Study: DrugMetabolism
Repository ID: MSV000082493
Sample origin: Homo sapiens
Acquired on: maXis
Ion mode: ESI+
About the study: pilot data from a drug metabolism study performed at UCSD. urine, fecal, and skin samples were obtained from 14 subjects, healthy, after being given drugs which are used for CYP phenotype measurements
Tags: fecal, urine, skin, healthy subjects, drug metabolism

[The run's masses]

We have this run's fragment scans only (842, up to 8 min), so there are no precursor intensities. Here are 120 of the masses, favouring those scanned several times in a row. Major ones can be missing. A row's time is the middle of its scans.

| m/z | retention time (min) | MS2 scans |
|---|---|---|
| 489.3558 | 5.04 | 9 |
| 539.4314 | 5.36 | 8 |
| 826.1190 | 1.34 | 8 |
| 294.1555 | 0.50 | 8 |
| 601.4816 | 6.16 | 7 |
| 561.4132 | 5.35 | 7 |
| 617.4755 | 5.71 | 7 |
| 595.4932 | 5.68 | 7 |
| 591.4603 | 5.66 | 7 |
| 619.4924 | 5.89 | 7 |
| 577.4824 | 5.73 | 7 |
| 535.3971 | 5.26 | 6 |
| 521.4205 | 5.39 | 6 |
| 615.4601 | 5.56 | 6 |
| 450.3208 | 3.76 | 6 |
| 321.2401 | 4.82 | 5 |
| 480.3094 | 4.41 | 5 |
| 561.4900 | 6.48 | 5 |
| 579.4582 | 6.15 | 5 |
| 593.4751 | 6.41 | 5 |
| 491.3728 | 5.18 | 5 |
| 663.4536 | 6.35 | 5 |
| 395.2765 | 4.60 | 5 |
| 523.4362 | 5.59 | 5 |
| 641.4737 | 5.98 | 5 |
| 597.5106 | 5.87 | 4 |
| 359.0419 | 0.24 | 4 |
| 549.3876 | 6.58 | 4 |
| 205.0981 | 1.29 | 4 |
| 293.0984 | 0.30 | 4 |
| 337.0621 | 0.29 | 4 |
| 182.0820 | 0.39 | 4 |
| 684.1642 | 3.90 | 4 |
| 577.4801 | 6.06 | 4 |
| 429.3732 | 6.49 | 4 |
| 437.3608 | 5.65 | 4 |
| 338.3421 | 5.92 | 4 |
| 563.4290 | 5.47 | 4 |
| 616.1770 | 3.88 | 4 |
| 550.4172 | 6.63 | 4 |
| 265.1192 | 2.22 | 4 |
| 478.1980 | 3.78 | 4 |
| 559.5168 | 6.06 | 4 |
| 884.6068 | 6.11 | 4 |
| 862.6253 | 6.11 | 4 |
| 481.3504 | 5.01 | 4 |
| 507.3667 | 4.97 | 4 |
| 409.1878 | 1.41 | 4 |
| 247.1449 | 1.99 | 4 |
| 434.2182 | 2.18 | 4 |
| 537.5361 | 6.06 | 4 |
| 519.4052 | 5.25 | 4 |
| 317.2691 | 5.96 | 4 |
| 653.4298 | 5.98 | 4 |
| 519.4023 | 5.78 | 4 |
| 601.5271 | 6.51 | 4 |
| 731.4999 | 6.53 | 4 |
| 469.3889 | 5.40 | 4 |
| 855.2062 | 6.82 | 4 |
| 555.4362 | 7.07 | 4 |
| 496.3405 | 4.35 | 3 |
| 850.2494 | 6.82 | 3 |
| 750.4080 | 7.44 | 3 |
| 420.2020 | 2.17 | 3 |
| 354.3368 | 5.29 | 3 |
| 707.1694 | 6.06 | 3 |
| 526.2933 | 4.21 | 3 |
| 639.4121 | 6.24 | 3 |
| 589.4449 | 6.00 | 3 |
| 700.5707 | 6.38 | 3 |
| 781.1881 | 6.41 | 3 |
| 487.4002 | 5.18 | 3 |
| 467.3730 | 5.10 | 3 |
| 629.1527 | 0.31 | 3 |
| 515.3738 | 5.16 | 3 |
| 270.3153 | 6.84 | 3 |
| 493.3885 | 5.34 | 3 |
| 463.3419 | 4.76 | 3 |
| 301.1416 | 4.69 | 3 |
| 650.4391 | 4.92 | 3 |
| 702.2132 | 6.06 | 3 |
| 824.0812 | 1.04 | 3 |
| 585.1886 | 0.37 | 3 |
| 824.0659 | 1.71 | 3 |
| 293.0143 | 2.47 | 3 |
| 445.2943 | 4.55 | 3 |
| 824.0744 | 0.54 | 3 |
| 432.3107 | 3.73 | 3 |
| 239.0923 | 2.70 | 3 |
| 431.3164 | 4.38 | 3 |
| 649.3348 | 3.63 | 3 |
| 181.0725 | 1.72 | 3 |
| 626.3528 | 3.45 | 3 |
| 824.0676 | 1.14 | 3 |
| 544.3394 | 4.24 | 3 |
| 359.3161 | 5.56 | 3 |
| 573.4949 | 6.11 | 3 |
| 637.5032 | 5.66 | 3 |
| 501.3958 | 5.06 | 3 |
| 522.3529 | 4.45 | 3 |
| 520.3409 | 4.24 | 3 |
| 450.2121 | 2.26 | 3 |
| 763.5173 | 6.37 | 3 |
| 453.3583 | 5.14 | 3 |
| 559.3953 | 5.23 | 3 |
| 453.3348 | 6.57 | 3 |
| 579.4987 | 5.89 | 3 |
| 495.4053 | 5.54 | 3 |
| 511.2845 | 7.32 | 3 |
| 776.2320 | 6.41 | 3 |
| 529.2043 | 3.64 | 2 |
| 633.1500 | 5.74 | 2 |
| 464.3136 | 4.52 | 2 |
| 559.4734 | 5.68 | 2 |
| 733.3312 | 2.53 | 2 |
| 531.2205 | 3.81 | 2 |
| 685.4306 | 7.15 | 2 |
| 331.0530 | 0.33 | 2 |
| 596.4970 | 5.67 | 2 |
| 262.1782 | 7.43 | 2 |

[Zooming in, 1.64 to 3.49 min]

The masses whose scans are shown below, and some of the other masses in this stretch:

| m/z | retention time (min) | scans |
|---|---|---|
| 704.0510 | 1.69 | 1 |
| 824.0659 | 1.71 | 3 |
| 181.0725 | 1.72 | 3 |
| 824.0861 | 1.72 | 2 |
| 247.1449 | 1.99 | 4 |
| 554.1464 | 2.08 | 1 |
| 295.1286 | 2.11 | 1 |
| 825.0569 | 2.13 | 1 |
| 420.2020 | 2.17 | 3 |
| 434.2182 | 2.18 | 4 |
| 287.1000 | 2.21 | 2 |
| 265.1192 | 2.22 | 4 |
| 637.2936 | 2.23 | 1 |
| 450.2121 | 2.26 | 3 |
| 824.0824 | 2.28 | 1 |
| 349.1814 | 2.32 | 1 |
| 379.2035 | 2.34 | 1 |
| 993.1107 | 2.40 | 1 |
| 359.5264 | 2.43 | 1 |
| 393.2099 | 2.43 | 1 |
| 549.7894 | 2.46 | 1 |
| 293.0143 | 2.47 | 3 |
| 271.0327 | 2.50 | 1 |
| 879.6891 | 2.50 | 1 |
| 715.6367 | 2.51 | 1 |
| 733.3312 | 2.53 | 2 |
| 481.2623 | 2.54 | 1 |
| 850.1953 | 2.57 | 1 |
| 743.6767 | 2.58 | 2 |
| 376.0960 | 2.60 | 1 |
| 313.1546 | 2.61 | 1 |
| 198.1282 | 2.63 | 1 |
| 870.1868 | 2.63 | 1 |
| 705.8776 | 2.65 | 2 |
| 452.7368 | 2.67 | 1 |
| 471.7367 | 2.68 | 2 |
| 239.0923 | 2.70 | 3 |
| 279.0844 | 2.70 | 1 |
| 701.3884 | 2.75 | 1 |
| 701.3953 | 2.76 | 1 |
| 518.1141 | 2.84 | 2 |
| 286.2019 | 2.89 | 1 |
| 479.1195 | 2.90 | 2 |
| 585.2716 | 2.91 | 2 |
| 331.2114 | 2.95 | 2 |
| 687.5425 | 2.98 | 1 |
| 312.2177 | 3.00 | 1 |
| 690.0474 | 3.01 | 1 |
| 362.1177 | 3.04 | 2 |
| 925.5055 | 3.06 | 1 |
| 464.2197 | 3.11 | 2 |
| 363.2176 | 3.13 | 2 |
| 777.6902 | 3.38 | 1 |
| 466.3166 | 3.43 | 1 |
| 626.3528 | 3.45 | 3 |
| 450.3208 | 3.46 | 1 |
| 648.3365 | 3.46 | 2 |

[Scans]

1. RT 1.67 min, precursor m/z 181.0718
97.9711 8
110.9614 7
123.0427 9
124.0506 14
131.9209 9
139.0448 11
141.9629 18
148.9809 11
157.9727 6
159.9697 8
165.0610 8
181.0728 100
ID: Ion formula C7H9N4O2+; adduct and structure open. A better scan would help confirm this.

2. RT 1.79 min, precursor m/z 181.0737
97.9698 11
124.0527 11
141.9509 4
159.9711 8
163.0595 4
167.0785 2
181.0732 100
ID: Likely inorganic or metal-containing ion. A better scan would help confirm this.

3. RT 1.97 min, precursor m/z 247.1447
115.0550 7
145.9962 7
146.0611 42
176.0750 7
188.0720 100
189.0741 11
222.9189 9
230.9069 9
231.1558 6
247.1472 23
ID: Ion formula C14H19N2O2+; adduct and structure open.
Fragment ions: 115.0550: C9H7+; 146.0611: C9H8NO+; 188.0720: C11H10NO2+ loss of C3H9N; 247.1472: precursor

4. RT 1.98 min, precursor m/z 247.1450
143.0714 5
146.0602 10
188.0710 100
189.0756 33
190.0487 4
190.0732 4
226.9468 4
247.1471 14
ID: Ion formula C14H19N2O2+; adduct and structure open.
Fragment ions: 146.0602: C9H8NO+; 188.0710: C11H10NO2+ loss of C3H9N; 247.1471: precursor

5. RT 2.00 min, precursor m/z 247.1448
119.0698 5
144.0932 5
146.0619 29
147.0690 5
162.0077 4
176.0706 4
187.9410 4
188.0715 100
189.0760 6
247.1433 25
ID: Ion formula C14H19N2O2+; adduct and structure open.
Fragment ions: 146.0619: C9H8NO+; 176.0706: C10H10NO2+ loss of C4H9N; 188.0715: C11H10NO2+ loss of C3H9N; 247.1433: precursor

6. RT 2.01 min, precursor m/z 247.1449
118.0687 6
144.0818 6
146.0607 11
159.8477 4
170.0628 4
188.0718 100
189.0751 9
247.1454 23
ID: Ion formula C14H19N2O2+; adduct and structure open. A better scan would help confirm this.
Fragment ions: 144.0818: C10H10N+; 146.0607: C9H8NO+; 188.0718: C11H10NO2+ loss of C3H9N; 247.1454: precursor

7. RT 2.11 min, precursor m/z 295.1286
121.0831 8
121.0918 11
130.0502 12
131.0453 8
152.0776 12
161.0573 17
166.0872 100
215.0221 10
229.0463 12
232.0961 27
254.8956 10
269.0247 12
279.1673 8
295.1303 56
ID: Tentatively Glutamylphenylalanine, NC(CCC(=O)NC(Cc1ccccc1)C(=O)O)C(=O)O or a related isomer (C14H18N2O5, [M+H]+).
Candidates for C14H18N2O5 [M+H]+, with the chance of each: 0.33 Glutamylphenylalanine, NC(CCC(=O)NC(Cc1ccccc1)C(=O)O)C(=O)O; 0.05 CC1(C)Oc2ccc(NC(=O)CCC(N)C(=O)O)cc2O1; 0.62 something else
Fragment ions: 130.0502: C5H8NO3+; 131.0453: C4H7N2O3+; 161.0573: C5H9N2O4+; 166.0872: C9H12NO2+; 295.1303: precursor

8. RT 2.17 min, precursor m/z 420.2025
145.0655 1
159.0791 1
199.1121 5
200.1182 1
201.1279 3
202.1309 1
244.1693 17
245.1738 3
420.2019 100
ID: Tentatively O=C(O)C1OC(Oc2ccc3c(c2)C24CCCCC2C(C3)NCC4)C(O)C(O)C1O or a related isomer (C22H29NO7, [M+H]+).
Fragment ions: 145.0655: C10H9O+; 199.1121: C14H15O+; 201.1279: C14H17O+; 244.1693: C16H22NO+; 420.2019: precursor

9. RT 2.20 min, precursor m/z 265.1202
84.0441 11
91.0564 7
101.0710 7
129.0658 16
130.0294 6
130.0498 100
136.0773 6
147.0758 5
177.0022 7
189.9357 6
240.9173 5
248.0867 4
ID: Level 2: Phenylacetylglutamine | C13H16N2O4 | [M+H]+ | C(=O)(Cc1ccccc1)NC(CCC(N)=O)C(=O)O Stereochemistry is not determined.
Fragment ions: 84.0441: C4H6NO+; 101.0710: C4H9N2O+; 129.0658: C5H9N2O2+; 130.0498: C5H8NO3+ (piece *C(CCC(N)=O)C(=O)O); 136.0773: C8H10NO+ (piece *NC(=O)Cc1ccccc1)

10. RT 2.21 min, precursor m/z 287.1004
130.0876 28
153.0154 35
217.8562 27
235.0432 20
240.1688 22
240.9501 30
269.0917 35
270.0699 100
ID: Appears at about the same time as scan 9, and the two masses fit one molecule, C13H16N2O4, as [M+H]+ there and [M+Na]+ here. Going by this scan only: Mass differences fit H2O to 269.0917. Fragments with one fitting formula: 130.0876 C6H12NO2+. Formula: undetermined. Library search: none.

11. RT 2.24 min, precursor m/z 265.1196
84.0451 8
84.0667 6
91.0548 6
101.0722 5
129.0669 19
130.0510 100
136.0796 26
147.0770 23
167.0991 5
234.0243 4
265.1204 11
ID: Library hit: Phenylacetylglutamine; C13H16N2O4; [M+H]+; NC(=O)CCC(NC(=O)Cc1ccccc1)C(=O)O. Regioisomers cannot be ruled out by MS2.
Fragment ions: 84.0451: C4H6NO+; 91.0548: C7H7+ benzyl/tropylium; 101.0722: C4H9N2O+; 129.0669: C5H9N2O2+; 130.0510: C5H8NO3+ (piece *C(CCC(N)=O)C(=O)O); 147.0770: C5H11N2O3+ (piece *NC(CCC(N)=O)C(=O)O); 265.1204: precursor

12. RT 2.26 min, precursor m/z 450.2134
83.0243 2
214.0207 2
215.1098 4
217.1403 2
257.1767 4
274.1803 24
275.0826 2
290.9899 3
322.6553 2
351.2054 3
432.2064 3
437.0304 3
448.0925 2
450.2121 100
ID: Likely formula C23H31NO8 ([M+H]+, ion C23H32NO8+). A better scan would help confirm this.
Candidates for C23H31NO8 [M+H]+, with the chance of each: 0.08 C[N+]1([O-])CCC23CCCCC2C1Cc1ccc(OC2OC(C(=O)O)C(O)C(O)C2O)cc13 (in silico); 0.08 CN1CCC23CCCCC2C1C(O)c1ccc(OC2OC(C(=O)O)C(O)C(O)C2O)cc13; 0.84 something else
Fragment ions: 257.1767: C14H25O4+; 274.1803: C17H24NO2+; 351.2054: C19H29NO5+•; 432.2064: C23H30NO7+ loss of H2O; 450.2121: precursor

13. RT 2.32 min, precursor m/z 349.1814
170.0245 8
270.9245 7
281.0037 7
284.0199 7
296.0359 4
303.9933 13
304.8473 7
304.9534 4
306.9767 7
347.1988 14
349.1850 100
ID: Ion formula probably C14H30NaO8+. Another ion of the same compound would help confirm this.

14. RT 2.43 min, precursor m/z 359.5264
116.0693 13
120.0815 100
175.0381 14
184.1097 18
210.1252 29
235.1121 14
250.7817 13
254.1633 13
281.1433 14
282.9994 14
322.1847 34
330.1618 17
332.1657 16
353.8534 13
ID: Fragments with one fitting formula: 120.0815 C8H10N+. Formula: undetermined. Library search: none.

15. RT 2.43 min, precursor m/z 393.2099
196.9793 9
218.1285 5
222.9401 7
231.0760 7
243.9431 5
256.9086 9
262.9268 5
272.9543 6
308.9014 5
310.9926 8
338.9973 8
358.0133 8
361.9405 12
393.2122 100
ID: Ion formula probably C16H34NaO9+. Another ion of the same compound would help confirm this.

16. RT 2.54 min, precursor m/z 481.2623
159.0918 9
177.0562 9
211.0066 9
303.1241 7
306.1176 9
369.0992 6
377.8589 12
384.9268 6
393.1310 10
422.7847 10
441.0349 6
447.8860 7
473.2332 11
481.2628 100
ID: Ion formula C20H42NaO11+; adduct and structure open. Another ion of the same compound would help confirm this.

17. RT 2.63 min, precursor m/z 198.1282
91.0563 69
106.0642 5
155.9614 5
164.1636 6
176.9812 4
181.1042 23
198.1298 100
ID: Ion formula C14H16N+; adduct and structure open. A better scan would help confirm this.

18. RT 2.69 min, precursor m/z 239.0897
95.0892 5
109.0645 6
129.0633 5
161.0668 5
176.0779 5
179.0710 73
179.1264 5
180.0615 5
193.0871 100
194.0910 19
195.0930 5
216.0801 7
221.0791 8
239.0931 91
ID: Likely formula C12H14O5 ([M+H]+, ion C12H15O5+). A better scan would help confirm this.
Candidates for C12H14O5 [M+H]+, with the chance of each: 0.17 3-carboxy-4-methyl-5-propylene-2-furanpropanoic acid, CC=Cc1oc(CCC(=O)O)c(C(=O)O)c1C; 0.03 3,4-dimethyl-5-carboxyethyl-2-furanacrylic acid, Cc1c(C=CC(=O)O)oc(CCC(=O)O)c1C; 0.80 something else
Fragment ions: 109.0645: C7H9O+; 179.0710: C10H11O3+ loss of C2H4O2; 193.0871: C11H13O3+ loss of CH2O2; 239.0931: precursor

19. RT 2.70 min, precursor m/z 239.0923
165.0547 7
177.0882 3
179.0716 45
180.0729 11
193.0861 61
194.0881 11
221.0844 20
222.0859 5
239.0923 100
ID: Likely formula C12H14O5 ([M+H]+, ion C12H15O5+). A better scan would help confirm this.
Candidates for C12H14O5 [M+H]+, with the chance of each: 0.19 3-carboxy-4-methyl-5-propylene-2-furanpropanoic acid, CC=Cc1oc(CCC(=O)O)c(C(=O)O)c1C; 0.04 3,4-dimethyl-5-carboxyethyl-2-furanacrylic acid, Cc1c(C=CC(=O)O)oc(CCC(=O)O)c1C; 0.77 something else
Fragment ions: 165.0547: C9H9O3+ loss of C3H6O2; 179.0716: C10H11O3+ loss of C2H4O2; 193.0861: C11H13O3+ loss of CH2O2; 239.0923: precursor

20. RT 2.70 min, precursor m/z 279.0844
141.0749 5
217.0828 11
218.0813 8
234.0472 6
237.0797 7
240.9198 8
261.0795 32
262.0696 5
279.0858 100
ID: Ion formula probably C12H16NaO6+. A better scan would help confirm this.

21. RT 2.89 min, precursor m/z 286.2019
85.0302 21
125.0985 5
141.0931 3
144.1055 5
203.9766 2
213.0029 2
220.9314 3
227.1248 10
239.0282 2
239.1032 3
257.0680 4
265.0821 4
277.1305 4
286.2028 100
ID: Ion formula C15H28NO4+; adduct and structure open.

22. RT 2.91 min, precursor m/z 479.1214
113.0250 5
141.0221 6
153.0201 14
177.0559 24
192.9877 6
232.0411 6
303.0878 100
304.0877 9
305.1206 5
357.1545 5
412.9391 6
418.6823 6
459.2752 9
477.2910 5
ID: Ion formula probably C22H23O12+.
Fragment ions: 113.0250: C5H5O3+; 153.0201: C7H5O4+; 177.0559: C10H9O3+; 303.0878: C16H15O6+; 305.1206: C20H17O3+

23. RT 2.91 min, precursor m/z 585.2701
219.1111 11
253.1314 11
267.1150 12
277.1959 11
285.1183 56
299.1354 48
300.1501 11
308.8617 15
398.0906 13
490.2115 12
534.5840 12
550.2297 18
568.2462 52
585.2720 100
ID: Ion formula probably C33H37N4O6+. Likely class: Tetrapyrroles and derivatives.
Candidates for C33H36N4O6 [M+H]+, with the chance of each: 0.08 C=CC1=C(C)C(=O)NC1=Cc1[nH]c(Cc2[nH]c(C=C3NC(=O)C(C)=C3C=C)c(C)c2CCC(=O)O)c(CCC(=O)O)c1C; 0.05 C=Cc1c(O)[nH]c(=Cc2[nH]c(Cc3[nH]c(C=c4[nH]c(O)c(C=C)c4=C)c(C)c3CCC(=O)O)c(CCC(=O)O)c2C)c1=C; 0.04 C=Cc1c(Cc2[nH]c(C=C3NC(=O)C(C)=C3CCC(=O)O)c(C)c2C=C)[nH]c(C=C2NC(=O)C(C)=C2CCC(=O)O)c1C; 0.83 something else
Fragment ions: 253.1314: C11H17N4O3+; 267.1150: C16H15N2O2+; 277.1959: C21H25+; 285.1183: C20H15NO+•; 299.1354: C12H19N4O5+; 300.1501: C20H18N3+; 398.0906: C23H14N2O5+•; 490.2115: C28H30N2O6+•; 568.2462: C33H34N3O6+ loss of NH3; 585.2720: precursor

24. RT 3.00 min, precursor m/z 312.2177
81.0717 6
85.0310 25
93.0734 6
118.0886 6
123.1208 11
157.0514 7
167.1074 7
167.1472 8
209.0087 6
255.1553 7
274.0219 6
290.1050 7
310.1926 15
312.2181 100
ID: Ion formula probably C17H30NO4+. A better scan would help confirm this.

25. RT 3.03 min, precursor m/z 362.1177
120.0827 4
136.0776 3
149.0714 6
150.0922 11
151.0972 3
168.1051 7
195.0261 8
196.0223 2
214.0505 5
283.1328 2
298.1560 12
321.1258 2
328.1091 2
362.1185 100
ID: [M+H]+ of C17H19N3O4S, probably Omeprazole sulfone, COc1ccc2nc(S(=O)(=O)Cc3ncc(C)c(OC)c3C)[nH]c2c1.
Candidates for C17H19N3O4S [M+H]+, with the chance of each: 0.89 Omeprazole sulfone, COc1ccc2nc(S(=O)(=O)Cc3ncc(C)c(OC)c3C)[nH]c2c1; 0.11 something else
Fragment ions: 149.0714: C8H9N2O+ (piece *c1nc2ccc(OC)cc2[nH]1); 150.0922: C9H12NO+ (piece *Cc1ncc(C)c(OC)c1C); 195.0261: C13H7S+; 214.0505: C12H8NO3+; 283.1328: C16H17N3O2+•; 298.1560: C17H20N3O2+ loss of O2S; 362.1185: precursor

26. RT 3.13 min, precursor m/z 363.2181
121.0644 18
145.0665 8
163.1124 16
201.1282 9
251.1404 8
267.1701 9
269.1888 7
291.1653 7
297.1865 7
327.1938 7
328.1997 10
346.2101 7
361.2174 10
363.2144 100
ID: Formula: undetermined. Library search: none.

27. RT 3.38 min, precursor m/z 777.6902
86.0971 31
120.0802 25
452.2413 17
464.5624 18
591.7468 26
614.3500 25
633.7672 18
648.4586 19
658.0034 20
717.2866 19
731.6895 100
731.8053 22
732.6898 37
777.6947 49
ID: Mass differences fit CH2O2 to 731.6895. Fragments with one fitting formula: 86.0971 C5H12N+. Formula: undetermined. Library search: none.

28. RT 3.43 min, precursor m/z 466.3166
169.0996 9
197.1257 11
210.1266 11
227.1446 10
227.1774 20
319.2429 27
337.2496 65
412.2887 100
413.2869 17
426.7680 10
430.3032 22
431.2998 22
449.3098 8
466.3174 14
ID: Tentatively glycocholic acid, CC(CCC(=O)NCC(=O)O)C1CCC2C3C(O)CC4CC(O)CCC4(C)C3CC(O)C12C or a related isomer (C26H43NO6, [M+H]+).
Candidates for C26H43NO6 [M+H]+, with the chance of each: 0.10 glycocholic acid, CC(CCC(=O)NCC(=O)O)C1CCC2C3C(O)CC4CC(O)CCC4(C)C3CC(O)C12C; 0.07 CC(CCC(=O)NCC(=O)O)C1CCC2C3(O)CCC4CC(O)CCC4(C)C3CC(O)C12C; 0.06 glycohyocholic acid, CC(CCC(=O)NCC(=O)O)C1CCC2C3C(O)C(O)C4CC(O)CCC4(C)C3CCC12C; 0.04 CC(CCC(=O)NCC(=O)O)C1CCC2C3CC(O)C4CC(O)CCC4(C)C3CC(O)C12C; 0.73 something else
Fragment ions: 210.1266: C12H18O3+•; 227.1446: C16H19O+; 319.2429: C24H31+; 412.2887: C26H38NO3+ loss of 3 H2O; 466.3174: precursor

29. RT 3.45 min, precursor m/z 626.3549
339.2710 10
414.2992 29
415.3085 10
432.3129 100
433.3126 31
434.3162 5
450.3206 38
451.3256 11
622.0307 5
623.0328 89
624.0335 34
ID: Likely formula C32H51NO11 ([M+H]+, ion C32H52NO11+).
Candidates for C32H51NO11 [M+H]+, with the chance of each: 0.24 Glycochenodeoxycholic acid 3-glucuronide, CC(CCC(=O)NCC(=O)O)C1CCC2C3C(O)CC4CC(OC5OC(C(=O)O)C(O)C(O)C5O)CCC4(C)C3CCC12C; 0.05 CC(CCC(=O)NCC(=O)O)C1CCC2C3CCC4CC(OC5OC(C(=O)O)C(O)C(O)C5O)CCC4(C)C3CC(O)C12C (in silico); 0.71 something else
Fragment ions: 339.2710: C24H35O+; 415.3085: C23H43O6+; 432.3129: C26H42NO4+; 433.3126: C30H41O2+

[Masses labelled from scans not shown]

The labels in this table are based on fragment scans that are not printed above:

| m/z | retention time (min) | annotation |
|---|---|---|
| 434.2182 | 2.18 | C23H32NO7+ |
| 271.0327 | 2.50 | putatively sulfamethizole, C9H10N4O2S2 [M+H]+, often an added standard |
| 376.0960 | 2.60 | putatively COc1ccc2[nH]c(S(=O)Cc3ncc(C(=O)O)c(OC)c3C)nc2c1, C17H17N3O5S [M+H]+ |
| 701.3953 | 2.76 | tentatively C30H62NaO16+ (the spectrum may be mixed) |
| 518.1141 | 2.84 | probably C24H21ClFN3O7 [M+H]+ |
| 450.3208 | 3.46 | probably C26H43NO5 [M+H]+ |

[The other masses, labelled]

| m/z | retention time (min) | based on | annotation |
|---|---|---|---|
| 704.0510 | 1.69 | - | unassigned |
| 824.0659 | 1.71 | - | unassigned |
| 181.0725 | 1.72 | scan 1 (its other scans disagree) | probably C7H9N4O2+ |
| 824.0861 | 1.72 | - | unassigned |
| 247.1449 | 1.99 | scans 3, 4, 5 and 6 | C14H19N2O2+ |
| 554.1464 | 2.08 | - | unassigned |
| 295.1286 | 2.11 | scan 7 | tentatively Glutamylphenylalanine or an isomer, C14H18N2O5 [M+H]+ |
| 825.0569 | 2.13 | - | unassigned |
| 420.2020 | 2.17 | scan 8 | tentatively O=C(O)C1OC(Oc2ccc3c(c2)C24CCCCC2C(C3)NCC4)C(O)C(O)C1O or an isomer, C22H29NO7 [M+H]+ |
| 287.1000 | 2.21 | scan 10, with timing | probably [M+Na]+ of the molecule that gives 265.1192 (putatively Phenylacetylglutamine) |
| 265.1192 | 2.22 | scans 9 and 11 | putatively Phenylacetylglutamine, C13H16N2O4 [M+H]+ |
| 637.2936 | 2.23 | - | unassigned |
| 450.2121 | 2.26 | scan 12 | probably C23H31NO8 [M+H]+ |
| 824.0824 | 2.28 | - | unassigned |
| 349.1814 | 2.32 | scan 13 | tentatively C14H30NaO8+ |
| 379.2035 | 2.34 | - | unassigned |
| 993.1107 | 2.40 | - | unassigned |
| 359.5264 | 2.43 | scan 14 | unassigned |
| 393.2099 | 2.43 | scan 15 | tentatively C16H34NaO9+ |
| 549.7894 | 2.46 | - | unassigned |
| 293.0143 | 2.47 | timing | probably [M+Na]+ of the molecule that gives 271.0327 (putatively sulfamethizole), often an added standard |
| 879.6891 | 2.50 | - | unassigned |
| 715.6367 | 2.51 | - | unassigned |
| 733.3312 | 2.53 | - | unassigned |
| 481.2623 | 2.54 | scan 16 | probably C20H42NaO11+ |
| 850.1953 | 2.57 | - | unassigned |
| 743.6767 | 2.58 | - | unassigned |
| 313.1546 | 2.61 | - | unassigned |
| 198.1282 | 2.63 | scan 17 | probably C14H16N+ |
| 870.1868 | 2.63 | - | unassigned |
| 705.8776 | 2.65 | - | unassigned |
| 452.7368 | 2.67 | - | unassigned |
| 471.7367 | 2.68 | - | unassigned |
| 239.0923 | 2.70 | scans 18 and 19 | probably C12H14O5 [M+H]+ |
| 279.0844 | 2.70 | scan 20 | tentatively C12H16NaO6+ |
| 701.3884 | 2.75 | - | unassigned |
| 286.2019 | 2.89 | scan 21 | probably C15H28NO4+ |
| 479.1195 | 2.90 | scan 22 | tentatively C22H23O12+ |
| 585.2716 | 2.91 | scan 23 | tentatively C33H37N4O6+ |
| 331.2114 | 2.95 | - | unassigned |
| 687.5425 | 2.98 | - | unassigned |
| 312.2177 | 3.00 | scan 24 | tentatively C17H30NO4+ |
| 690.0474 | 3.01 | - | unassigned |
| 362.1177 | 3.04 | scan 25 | likely Omeprazole sulfone, C17H19N3O4S [M+H]+ |
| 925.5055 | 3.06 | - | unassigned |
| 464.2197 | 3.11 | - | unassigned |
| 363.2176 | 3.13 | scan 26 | unassigned |
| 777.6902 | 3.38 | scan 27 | unassigned |
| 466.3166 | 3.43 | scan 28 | tentatively glycocholic acid or an isomer, C26H43NO6 [M+H]+ |
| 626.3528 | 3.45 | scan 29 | probably C32H51NO11 [M+H]+ |
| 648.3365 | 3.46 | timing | probably [M+Na]+ of the molecule that gives 626.3528 (C32H51NO11) |

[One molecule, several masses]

- At 2.22 min, 2 masses probably come from one molecule, putatively Phenylacetylglutamine (C13H16N2O4): 265.1192 [M+H]+ and 287.1000 [M+Na]+.
- At 2.50 min, 2 masses probably come from one molecule, putatively sulfamethizole (C9H10N4O2S2), often an added standard: 271.0327 [M+H]+ and 293.0143 [M+Na]+.
- At 3.45 min, 2 masses probably come from one molecule, C32H51NO11: 626.3528 [M+H]+ and 648.3365 [M+Na]+.